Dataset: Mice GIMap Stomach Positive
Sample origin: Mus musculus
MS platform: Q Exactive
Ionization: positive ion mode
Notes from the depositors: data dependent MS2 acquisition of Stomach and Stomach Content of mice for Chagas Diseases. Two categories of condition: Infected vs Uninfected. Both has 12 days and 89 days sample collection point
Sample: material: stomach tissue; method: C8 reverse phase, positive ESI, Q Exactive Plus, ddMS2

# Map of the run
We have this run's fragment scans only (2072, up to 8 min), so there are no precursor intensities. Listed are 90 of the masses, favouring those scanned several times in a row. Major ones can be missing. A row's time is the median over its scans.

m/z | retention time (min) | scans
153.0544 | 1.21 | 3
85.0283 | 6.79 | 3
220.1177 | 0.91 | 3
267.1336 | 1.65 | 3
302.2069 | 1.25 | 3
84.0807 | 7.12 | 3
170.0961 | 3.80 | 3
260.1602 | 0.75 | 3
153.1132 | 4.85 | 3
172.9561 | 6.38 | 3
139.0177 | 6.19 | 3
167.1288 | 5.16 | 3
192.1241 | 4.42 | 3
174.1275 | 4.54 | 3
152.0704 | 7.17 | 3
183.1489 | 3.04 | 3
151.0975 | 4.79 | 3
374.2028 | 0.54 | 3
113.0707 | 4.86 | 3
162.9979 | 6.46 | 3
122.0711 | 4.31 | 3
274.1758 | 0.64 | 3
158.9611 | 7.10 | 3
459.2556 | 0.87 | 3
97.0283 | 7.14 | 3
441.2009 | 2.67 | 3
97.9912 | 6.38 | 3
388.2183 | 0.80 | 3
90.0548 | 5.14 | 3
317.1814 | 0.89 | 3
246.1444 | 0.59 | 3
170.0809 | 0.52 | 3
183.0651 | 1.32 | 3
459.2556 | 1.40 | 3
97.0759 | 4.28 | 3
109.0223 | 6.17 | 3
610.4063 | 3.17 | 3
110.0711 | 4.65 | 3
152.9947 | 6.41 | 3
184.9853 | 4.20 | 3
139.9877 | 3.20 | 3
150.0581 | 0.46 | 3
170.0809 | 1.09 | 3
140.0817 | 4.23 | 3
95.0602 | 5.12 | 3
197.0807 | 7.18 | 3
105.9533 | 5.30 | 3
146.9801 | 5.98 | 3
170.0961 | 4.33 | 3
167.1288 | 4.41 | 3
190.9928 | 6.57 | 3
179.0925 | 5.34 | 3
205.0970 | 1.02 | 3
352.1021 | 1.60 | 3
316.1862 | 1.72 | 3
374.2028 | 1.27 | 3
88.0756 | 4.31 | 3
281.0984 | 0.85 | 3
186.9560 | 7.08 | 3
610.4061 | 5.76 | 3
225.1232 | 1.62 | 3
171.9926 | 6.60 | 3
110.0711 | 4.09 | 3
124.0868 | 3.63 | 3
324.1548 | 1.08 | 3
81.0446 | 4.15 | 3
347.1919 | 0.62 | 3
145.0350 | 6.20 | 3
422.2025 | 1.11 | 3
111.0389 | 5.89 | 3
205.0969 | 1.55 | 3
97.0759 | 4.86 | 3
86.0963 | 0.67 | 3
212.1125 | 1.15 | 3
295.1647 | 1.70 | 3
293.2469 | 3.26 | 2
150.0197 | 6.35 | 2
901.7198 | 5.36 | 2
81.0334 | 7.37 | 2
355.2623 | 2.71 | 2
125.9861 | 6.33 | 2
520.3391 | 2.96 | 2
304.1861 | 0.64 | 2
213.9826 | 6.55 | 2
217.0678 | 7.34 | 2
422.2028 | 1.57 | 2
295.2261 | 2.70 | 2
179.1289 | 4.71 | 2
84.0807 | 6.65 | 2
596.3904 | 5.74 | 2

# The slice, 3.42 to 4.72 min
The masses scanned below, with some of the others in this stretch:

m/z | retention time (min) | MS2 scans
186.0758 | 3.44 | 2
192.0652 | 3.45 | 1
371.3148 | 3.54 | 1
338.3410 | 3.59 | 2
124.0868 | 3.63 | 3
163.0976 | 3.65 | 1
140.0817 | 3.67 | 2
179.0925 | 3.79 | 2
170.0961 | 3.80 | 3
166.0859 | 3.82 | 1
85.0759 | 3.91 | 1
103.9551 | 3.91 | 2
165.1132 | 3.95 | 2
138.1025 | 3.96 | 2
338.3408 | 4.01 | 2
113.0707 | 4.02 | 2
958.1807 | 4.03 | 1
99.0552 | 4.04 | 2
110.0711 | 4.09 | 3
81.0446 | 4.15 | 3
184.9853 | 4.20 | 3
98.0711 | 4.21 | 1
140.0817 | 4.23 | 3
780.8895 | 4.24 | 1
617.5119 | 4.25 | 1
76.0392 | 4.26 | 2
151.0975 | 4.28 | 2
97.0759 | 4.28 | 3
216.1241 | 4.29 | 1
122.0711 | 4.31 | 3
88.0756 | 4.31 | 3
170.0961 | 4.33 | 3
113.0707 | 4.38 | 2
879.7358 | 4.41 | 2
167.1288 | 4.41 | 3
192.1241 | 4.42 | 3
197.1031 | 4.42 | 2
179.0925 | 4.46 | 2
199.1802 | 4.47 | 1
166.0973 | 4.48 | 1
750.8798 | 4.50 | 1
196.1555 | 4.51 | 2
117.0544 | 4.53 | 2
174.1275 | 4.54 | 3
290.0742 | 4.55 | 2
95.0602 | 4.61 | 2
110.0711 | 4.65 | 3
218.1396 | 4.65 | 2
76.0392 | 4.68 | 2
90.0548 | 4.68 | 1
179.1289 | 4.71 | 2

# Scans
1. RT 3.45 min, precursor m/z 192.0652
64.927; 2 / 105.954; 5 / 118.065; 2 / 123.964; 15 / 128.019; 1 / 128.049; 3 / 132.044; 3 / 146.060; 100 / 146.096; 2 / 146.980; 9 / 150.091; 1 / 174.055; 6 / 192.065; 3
C10H10NO3+; most likely C10H9NO3 as [M+H]+. No structure assigned. Estimated probability 0.99.
Ranked candidates for C10H9NO3 [M+H]+:
- 0.30 (2-oxo-2,3-dihydro-1H-indol-3-yl)acetic acid, O=C(O)CC1C(O)=Nc2ccccc21
- 0.03 5-hydroxyindole-3-acetic acid, O=C(O)Cc1c[nH]c2ccc(O)cc12
- 0.67 other
Peak assignments:
- 192.065 C10H10NO3+ precursor
- 174.055 C10H8NO2+ (H2O lost)
- 146.060 C9H8NO+ (CH2O2 lost)

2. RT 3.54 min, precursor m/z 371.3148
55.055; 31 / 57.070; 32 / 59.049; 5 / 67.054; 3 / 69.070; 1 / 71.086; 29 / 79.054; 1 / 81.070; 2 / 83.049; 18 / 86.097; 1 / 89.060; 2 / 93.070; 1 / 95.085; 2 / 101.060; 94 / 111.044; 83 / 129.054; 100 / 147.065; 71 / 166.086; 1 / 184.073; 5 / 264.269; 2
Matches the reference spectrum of Di(2-ethylhexyl) adipate. Formula C22H42O4, ion [M+H]+, structure CCCCC(CC)COC(=O)CCCCC(=O)OCC(CC)CCCC. (Lipids and lipid-like molecules > Fatty Acyls).
Peak assignments:
- 147.065 C6H11O4+
- 129.054 C6H9O3+
- 111.044 C6H7O2+
- 101.060 C5H9O2+
- 83.049 C5H7O+
- 71.086 C5H11+
- 57.070 C4H9+ from *CCCC
- 55.055 C4H7+

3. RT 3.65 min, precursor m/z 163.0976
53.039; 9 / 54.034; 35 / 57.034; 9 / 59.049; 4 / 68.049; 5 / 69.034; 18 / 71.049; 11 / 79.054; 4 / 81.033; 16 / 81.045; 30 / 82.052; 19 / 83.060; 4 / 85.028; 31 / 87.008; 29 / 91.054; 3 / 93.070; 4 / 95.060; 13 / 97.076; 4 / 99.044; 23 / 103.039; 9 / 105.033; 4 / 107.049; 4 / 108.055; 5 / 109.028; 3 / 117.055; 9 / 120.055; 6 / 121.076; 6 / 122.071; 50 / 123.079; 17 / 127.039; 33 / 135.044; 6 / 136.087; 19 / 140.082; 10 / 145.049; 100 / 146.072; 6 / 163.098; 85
Losses from the precursor: HCN to 136.087. Fragments with one fitting formula: 136.087 C7H10N3+, 122.071 C6H8N3+, 121.076 C7H9N2+, 120.055 C6H6N3+, 117.055 C5H9O3+, 103.039 C4H7O3+, 95.060 C5H7N2+, 81.045 C4H5N2+, 71.049 C4H7O+, 68.049 C4H6N+, 57.034 C3H5O+, 54.034 C3H4N+.

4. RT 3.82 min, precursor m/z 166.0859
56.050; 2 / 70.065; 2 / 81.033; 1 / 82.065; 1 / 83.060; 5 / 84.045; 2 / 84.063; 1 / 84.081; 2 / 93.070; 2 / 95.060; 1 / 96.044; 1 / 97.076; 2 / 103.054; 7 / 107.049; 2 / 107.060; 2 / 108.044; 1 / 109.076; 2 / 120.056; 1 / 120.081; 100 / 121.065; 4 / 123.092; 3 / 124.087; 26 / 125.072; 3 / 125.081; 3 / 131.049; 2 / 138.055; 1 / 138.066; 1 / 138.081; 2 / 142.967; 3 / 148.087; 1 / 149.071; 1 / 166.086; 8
Ion formula C9H12NO2+; adduct and structure open. Estimated probability 1.00. Likely class: Carboxylic acids and derivatives.
Peak assignments:
- 166.086 C9H12NO2+ precursor
- 120.081 C8H10N+ (CH2O2 lost)
- 103.054 C8H7+ (CH5NO2 lost)

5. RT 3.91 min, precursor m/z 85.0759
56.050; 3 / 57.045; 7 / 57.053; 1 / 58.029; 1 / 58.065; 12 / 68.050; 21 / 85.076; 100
Ion formula C4H9N2+; adduct and structure open. Estimated probability 1.00.
Peak assignments:
- 85.076 C4H9N2+ precursor
- 68.050 C4H6N+ (NH3 lost)
- 58.065 C3H8N+ (HCN lost)
- 57.045 C2H5N2+ (C2H4 lost)
- 56.050 C3H6N+ (CH3N lost)

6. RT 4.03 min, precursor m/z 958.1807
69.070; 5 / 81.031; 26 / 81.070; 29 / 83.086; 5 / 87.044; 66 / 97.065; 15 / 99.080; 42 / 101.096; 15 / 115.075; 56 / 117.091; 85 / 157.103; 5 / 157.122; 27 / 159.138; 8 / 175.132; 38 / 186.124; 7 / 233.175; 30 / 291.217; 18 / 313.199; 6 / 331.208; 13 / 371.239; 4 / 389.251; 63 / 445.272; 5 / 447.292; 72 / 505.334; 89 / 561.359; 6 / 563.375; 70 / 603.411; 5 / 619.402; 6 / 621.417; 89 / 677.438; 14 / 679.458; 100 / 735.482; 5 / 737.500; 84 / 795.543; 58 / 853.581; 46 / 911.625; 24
Fragments with one fitting formula: 159.138 C9H19O2+, 157.122 C9H17O2+, 117.091 C6H13O2+, 115.075 C6H11O2+, 101.096 C6H13O+, 99.080 C6H11O+, 97.065 C6H9O+, 87.044 C4H7O2+, 81.070 C6H9+.

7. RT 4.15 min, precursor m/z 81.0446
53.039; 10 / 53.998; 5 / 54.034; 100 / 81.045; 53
C4H5N2+; most likely C4H4N2 as [M+H]+. No structure assigned. Estimated probability 0.91.
Ranked candidates:
- 0.18 Pyrimidine, c1cncnc1 as [M+H]+
- 0.07 1H-imidazol-5-ylmethanol, OCc1cnc[nH]1 as [M+H-H2O]+
- 0.03 Pyrazine, c1cnccn1 as [M+H]+
- 0.72 other
Peak assignments:
- 81.045 C4H5N2+ precursor
- 54.034 C3H4N+ (HCN lost)

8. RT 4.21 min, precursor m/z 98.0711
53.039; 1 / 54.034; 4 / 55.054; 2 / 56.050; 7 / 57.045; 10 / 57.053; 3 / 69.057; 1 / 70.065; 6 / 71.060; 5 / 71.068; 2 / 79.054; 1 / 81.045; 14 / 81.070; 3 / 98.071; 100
Elutes with scan 7, and together they fit one molecule, C4H4N2, as [M+H]+ there and [M+NH4]+ here. So this ion is probably C4H8N3+.
Peak assignments:
- 98.071 C4H8N3+ precursor
- 81.045 C4H5N2+ (NH3 lost)
- 71.060 C3H7N2+ (HCN lost)
- 57.045 C2H5N2+ (C2H3N lost)
- 56.050 C3H6N+ (CH2N2 lost)
- 54.034 C3H4N+ (CH4N2 lost)

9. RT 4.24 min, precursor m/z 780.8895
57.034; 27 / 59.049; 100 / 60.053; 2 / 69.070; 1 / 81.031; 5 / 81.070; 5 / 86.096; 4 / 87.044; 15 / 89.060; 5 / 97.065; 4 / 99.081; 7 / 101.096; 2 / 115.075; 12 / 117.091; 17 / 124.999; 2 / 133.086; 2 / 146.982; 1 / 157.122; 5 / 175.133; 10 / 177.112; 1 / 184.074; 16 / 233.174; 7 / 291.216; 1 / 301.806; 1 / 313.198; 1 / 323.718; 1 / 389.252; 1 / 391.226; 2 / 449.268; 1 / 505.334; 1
Fragments with one fitting formula: 117.091 C6H13O2+, 115.075 C6H11O2+, 99.081 C6H11O+, 89.060 C4H9O2+, 87.044 C4H7O2+, 59.049 C3H7O+, 57.034 C3H5O+.

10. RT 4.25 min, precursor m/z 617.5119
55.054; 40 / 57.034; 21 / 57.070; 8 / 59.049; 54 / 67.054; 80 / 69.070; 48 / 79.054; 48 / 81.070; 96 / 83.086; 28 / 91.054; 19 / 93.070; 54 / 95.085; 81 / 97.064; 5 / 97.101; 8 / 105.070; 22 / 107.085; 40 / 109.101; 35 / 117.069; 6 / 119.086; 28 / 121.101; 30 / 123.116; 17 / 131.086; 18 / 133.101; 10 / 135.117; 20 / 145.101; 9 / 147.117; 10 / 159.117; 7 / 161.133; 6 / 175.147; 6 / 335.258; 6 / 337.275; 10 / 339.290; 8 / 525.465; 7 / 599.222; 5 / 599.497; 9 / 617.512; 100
Level 3: related to DG 36:6, with +H4 (+4.0313 Da). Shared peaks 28, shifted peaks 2. That gives C39H68O5 ([M+H]+). Reads as four more hydrogens. The formula is firmer than the structure.
Peak assignments:
- 617.512 C39H69O5+ precursor
- 339.290 C21H39O3+
- 335.258 C21H35O3+
- 175.147 C13H19+
- 161.133 C12H17+
- 159.117 C12H15+
- 147.117 C11H15+
- 145.101 C11H13+
- 135.117 C10H15+
- 133.101 C10H13+
- 131.086 C10H11+
- 123.116 C9H15+
- 121.101 C9H13+
- 119.086 C9H11+
- 117.069 C9H9+
- 109.101 C8H13+
- 107.085 C8H11+
- 105.070 C8H9+
- 97.101 C7H13+
- 95.085 C7H11+
- 93.070 C7H9+
- 91.054 C7H7+
- 83.086 C6H11+
- 81.070 C6H9+
- 79.054 C6H7+
- 69.070 C5H9+
- 67.054 C5H7+
- 57.070 C4H9+
- 57.034 C3H5O+
- 55.054 C4H7+

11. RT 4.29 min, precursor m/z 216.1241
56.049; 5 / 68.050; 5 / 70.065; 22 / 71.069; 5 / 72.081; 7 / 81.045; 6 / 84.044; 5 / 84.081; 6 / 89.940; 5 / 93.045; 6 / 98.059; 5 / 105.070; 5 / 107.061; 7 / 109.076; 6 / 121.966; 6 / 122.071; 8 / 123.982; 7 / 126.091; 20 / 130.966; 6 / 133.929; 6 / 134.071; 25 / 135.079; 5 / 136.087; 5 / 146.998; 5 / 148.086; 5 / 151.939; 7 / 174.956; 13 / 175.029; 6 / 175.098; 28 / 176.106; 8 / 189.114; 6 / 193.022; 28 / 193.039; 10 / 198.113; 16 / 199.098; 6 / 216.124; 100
Tentative composition C11H14N5+. A better scan would help confirm this. Estimated probability 0.78.
Peak assignments:
- 216.124 C11H14N5+ precursor
- 199.098 C11H11N4+ (NH3 lost)
- 189.114 C10H13N4+ (HCN lost)
- 176.106 C9H12N4+•
- 175.098 C9H11N4+ (C2H3N lost)
- 148.086 C8H10N3+ (C3H4N2 lost)
- 136.087 C7H10N3+ (C4H4N2 lost)
- 135.079 C7H9N3+•
- 134.071 C7H8N3+ (C4H6N2 lost)
- 122.071 C6H8N3+ (C5H6N2 lost)
- 109.076 C6H9N2+ (C5H5N3 lost)
- 107.061 C6H7N2+ (C5H7N3 lost)
- 105.070 C8H9+ (C3H5N5 lost)
- 93.045 C5H5N2+ (C6H9N3 lost)
- 84.081 C5H10N+ (C6H4N4 lost)
- 81.045 C4H5N2+ (C7H9N3 lost)
- 72.081 C4H10N+ (C7H4N4 lost)
- 70.065 C4H8N+ (C7H6N4 lost)
- 68.050 C4H6N+ (C7H8N4 lost)
- 56.049 C3H6N+ (C8H8N4 lost)

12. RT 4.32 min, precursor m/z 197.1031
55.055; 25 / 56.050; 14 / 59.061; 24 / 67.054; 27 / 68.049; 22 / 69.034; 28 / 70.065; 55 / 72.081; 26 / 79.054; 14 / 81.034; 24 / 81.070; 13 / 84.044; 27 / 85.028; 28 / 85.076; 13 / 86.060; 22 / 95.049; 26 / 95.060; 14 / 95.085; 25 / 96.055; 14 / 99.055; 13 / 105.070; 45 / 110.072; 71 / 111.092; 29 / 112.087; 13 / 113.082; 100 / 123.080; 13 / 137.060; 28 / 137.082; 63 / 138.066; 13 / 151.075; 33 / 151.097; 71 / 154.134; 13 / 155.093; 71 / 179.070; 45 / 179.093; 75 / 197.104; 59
Tentative composition C8H13N4O2+. Estimated probability 0.77.
Peak assignments:
- 197.104 C8H13N4O2+ precursor
- 179.093 C8H11N4O+ (H2O lost)
- 155.093 C6H11N4O+ (C2H2O lost)
- 151.097 C7H11N4+ (CH2O2 lost)
- 137.082 C6H9N4+ (C2H4O2 lost)
- 113.082 C4H9N4+ (C4H4O2 lost)
- 112.087 C5H10N3+ (C3H3NO2 lost)
- 111.092 C6H11N2+ (C2H2N2O2 lost)
- 110.072 C5H8N3+ (C3H5NO2 lost)
- 99.055 C4H7N2O+ (C4H6N2O lost)
- 96.055 C4H6N3+ (C4H7NO2 lost)
- 95.060 C5H7N2+ (C3H6N2O2 lost)
- 95.049 C6H7O+ (C2H6N4O lost)
- 86.060 C4H8NO+ (C4H5N3O lost)
- 85.076 C4H9N2+ (C4H4N2O2 lost)
- 85.028 C4H5O2+ (C4H8N4 lost)
- 84.044 C4H6NO+ (C4H7N3O lost)
- 81.070 C6H9+ (C2H4N4O2 lost)
- 81.034 C5H5O+ (C3H8N4O lost)
- 79.054 C6H7+ (C2H6N4O2 lost)
- 72.081 C4H10N+ (C4H3N3O2 lost)
- 70.065 C4H8N+ (C4H5N3O2 lost)
- 69.034 C4H5O+ (C4H8N4O lost)
- 68.049 C4H6N+ (C4H7N3O2 lost)
- 67.054 C5H7+ (C3H6N4O2 lost)
- 59.061 C2H7N2+ (C6H6N2O2 lost)
- 56.050 C3H6N+ (C5H7N3O2 lost)
- 55.055 C4H7+ (C4H6N4O2 lost)

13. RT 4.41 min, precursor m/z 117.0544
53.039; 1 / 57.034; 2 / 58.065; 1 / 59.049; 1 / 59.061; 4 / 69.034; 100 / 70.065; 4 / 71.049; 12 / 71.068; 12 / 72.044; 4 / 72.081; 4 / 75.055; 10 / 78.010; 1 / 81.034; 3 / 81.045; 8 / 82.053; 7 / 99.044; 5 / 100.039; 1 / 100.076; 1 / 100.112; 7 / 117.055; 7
C5H9O3+; most likely C5H8O3 as [M+H]+. No structure assigned. Estimated probability 0.98.
Peak assignments:
- 117.055 C5H9O3+ precursor
- 99.044 C5H7O2+ (H2O lost)
- 71.049 C4H7O+ (CH2O2 lost)
- 69.034 C4H5O+ (CH4O2 lost)

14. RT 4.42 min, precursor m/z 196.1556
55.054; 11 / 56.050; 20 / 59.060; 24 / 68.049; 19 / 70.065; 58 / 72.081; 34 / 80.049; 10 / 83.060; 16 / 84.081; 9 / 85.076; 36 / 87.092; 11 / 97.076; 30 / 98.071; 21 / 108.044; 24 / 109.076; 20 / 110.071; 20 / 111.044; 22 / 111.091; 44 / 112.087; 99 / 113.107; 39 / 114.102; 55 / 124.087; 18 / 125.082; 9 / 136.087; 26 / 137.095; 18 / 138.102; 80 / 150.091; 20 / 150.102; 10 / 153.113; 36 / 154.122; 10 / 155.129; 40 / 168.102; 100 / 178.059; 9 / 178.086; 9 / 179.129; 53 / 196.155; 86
Tentative composition C9H18N5+. Estimated probability 0.89.
Peak assignments:
- 196.155 C9H18N5+ precursor
- 179.129 C9H15N4+ (NH3 lost)
- 155.129 C7H15N4+ (C2H3N lost)
- 153.113 C7H13N4+ (C2H5N lost)
- 150.102 C8H12N3+ (CH6N2 lost)
- 138.102 C7H12N3+ (C2H6N2 lost)
- 137.095 C7H11N3+•
- 136.087 C7H10N3+ (C2H8N2 lost)
- 125.082 C5H9N4+ (C4H9N lost)
- 124.087 C6H10N3+ (C3H8N2 lost)
- 114.102 C5H12N3+ (C4H6N2 lost)
- 113.107 C6H13N2+ (C3H5N3 lost)
- 112.087 C5H10N3+ (C4H8N2 lost)
- 111.091 C6H11N2+ (C3H7N3 lost)
- 110.071 C5H8N3+ (C4H10N2 lost)
- 109.076 C6H9N2+ (C3H9N3 lost)
- 98.071 C4H8N3+ (C5H10N2 lost)
- 97.076 C5H9N2+ (C4H9N3 lost)
- 87.092 C4H11N2+ (C5H7N3 lost)
- 85.076 C4H9N2+ (C5H9N3 lost)
- 84.081 C5H10N+ (C4H8N4 lost)
- 83.060 C4H7N2+ (C5H11N3 lost)
- 80.049 C5H6N+ (C4H12N4 lost)
- 72.081 C4H10N+ (C5H8N4 lost)
- 70.065 C4H8N+ (C5H10N4 lost)
- 68.049 C4H6N+ (C5H12N4 lost)
- 59.060 C2H7N2+ (C7H11N3 lost)
- 56.050 C3H6N+ (C6H12N4 lost)
- 55.054 C4H7+ (C5H11N5 lost)

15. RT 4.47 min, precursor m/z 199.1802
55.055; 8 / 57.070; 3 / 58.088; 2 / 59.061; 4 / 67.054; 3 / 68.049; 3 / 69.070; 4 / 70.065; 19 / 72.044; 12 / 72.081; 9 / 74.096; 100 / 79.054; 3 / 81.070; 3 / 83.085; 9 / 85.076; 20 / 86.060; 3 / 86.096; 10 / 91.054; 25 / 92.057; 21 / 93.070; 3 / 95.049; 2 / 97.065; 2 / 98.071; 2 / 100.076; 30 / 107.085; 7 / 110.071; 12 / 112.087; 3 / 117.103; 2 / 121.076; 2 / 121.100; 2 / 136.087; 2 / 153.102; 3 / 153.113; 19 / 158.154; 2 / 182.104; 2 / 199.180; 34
C11H23N2O+; most likely C11H22N2O as [M+H]+. No structure assigned. Estimated probability 0.89. Likely class: Organic carbonic acids and derivatives. A better scan would help confirm this.
Ranked candidates for C11H22N2O [M+H]+:
- 0.18 3-cyclohexyl-1,1-diethylurea, CCN(CC)C(=O)NC1CCCCC1
- 0.82 other
Peak assignments:
- 199.180 C11H23N2O+ precursor
- 107.085 C8H11+
- 100.076 C5H10NO+ (C6H13N lost)
- 91.054 C7H7+
- 86.096 C5H12N+ (C6H11NO lost)
- 85.076 C4H9N2+ (C7H14O lost)
- 83.085 C6H11+ (C5H12N2O lost)
- 74.096 C4H12N+ (C7H11NO lost)
- 72.081 C4H10N+ (C7H13NO lost)
- 72.044 C3H6NO+ (C8H17N lost)
- 70.065 C4H8N+ (C7H15NO lost)
- 59.061 C2H7N2+ (C9H16O lost)
- 55.055 C4H7+ (C7H16N2O lost)

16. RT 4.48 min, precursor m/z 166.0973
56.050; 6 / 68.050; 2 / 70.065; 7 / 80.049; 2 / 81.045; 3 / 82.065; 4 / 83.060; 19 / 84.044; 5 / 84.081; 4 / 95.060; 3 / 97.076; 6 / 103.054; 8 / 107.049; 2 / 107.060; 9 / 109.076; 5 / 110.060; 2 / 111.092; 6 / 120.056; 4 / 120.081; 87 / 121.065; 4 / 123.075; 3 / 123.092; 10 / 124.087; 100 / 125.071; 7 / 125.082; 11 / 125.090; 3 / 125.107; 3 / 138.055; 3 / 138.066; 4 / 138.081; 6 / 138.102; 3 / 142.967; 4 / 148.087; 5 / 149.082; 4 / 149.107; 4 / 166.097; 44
C8H12N3O+; most likely C8H11N3O as [M+H]+. No structure assigned. Estimated probability 0.85.
Ranked candidates for C8H11N3O [M+H]+:
- 0.10 N-(4,6-dimethylpyrimidin-2-yl)acetamide, CC(=O)Nc1nc(C)cc(C)n1
- 0.90 other
Peak assignments:
- 166.097 C8H12N3O+ precursor
- 148.087 C8H10N3+ (H2O lost)
- 138.066 C6H8N3O+ (C2H4 lost)
- 125.071 C6H9N2O+ (C2H3N lost)
- 124.087 C6H10N3+ (C2H2O lost)
- 123.092 C7H11N2+ (HNCO lost)
- 120.056 C6H6N3+ (C2H6O lost)
- 111.092 C6H11N2+ (C2HNO lost)
- 109.076 C6H9N2+ (C2H3NO lost)
- 107.060 C6H7N2+ (C2H5NO lost)
- 97.076 C5H9N2+ (C3H3NO lost)
- 84.081 C5H10N+ (C3H2N2O lost)
- 84.044 C4H6NO+ (C4H6N2 lost)
- 83.060 C4H7N2+ (C4H5NO lost)
- 82.065 C5H8N+ (C3H4N2O lost)
- 70.065 C4H8N+ (C4H4N2O lost)
- 56.050 C3H6N+ (C5H6N2O lost)

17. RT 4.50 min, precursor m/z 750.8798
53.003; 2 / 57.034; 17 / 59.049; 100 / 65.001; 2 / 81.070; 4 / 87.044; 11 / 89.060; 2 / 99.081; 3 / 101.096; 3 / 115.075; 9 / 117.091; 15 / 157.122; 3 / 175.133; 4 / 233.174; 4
Fragments with one fitting formula: 117.091 C6H13O2+, 115.075 C6H11O2+, 87.044 C4H7O2+, 59.049 C3H7O+, 57.034 C3H5O+.

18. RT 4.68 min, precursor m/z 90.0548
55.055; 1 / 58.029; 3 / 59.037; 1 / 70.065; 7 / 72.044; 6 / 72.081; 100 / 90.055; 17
Ion formula C3H8NO2+; adduct and structure open. Some main peaks are unassigned, so the spectrum may be mixed.

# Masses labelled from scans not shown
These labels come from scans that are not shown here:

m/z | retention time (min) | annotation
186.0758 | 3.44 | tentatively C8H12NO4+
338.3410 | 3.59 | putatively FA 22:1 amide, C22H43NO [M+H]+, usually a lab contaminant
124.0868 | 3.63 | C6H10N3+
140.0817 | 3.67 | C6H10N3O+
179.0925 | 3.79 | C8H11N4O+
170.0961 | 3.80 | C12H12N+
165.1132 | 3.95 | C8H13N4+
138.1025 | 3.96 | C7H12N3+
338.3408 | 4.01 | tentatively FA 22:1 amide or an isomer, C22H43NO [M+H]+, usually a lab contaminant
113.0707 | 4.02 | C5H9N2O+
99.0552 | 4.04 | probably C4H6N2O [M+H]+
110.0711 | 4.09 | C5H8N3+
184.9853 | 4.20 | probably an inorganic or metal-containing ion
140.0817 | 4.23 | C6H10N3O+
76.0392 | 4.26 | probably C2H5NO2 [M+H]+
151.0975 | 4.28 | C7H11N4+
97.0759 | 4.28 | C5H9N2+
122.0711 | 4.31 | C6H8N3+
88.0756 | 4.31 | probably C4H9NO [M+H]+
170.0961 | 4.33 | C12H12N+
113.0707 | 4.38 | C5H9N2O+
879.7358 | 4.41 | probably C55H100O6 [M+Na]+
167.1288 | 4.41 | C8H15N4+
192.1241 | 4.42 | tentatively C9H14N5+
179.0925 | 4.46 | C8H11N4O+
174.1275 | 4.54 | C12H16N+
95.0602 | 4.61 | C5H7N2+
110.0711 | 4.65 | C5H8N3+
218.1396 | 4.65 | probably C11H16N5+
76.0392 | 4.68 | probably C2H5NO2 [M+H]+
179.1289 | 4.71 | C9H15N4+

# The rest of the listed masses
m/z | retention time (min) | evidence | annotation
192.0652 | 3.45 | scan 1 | probably C10H9NO3 [M+H]+
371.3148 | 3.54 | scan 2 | putatively Di(2-ethylhexyl) adipate, C22H42O4 [M+H]+, usually a lab contaminant
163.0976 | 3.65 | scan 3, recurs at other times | unassigned (perhaps background, or a peak's tail)
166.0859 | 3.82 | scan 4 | C9H12NO2+
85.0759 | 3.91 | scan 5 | C4H9N2+
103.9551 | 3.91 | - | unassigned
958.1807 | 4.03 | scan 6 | unassigned
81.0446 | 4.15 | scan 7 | probably C4H4N2 [M+H]+
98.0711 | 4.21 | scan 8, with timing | probably [M+NH4]+ of the molecule that gives 81.0446 (C4H4N2)
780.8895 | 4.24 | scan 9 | unassigned
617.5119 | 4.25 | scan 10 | probably C39H68O5 [M+H]+
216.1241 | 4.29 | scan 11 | tentatively C11H14N5+
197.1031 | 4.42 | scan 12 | tentatively C8H13N4O2+
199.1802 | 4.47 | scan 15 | probably C11H22N2O [M+H]+
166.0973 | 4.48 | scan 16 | probably C8H11N3O [M+H]+
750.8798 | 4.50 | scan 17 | unassigned
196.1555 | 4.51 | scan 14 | tentatively C9H18N5+
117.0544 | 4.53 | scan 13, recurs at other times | probably C5H8O3 [M+H]+ (perhaps background, or a peak's tail)
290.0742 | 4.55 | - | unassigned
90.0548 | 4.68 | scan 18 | probably C3H8NO2+ (the spectrum may be mixed)

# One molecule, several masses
- At 4.15 min, 2 masses probably come from one molecule, C4H4N2: 81.0446 [M+H]+ and 98.0711 [M+NH4]+.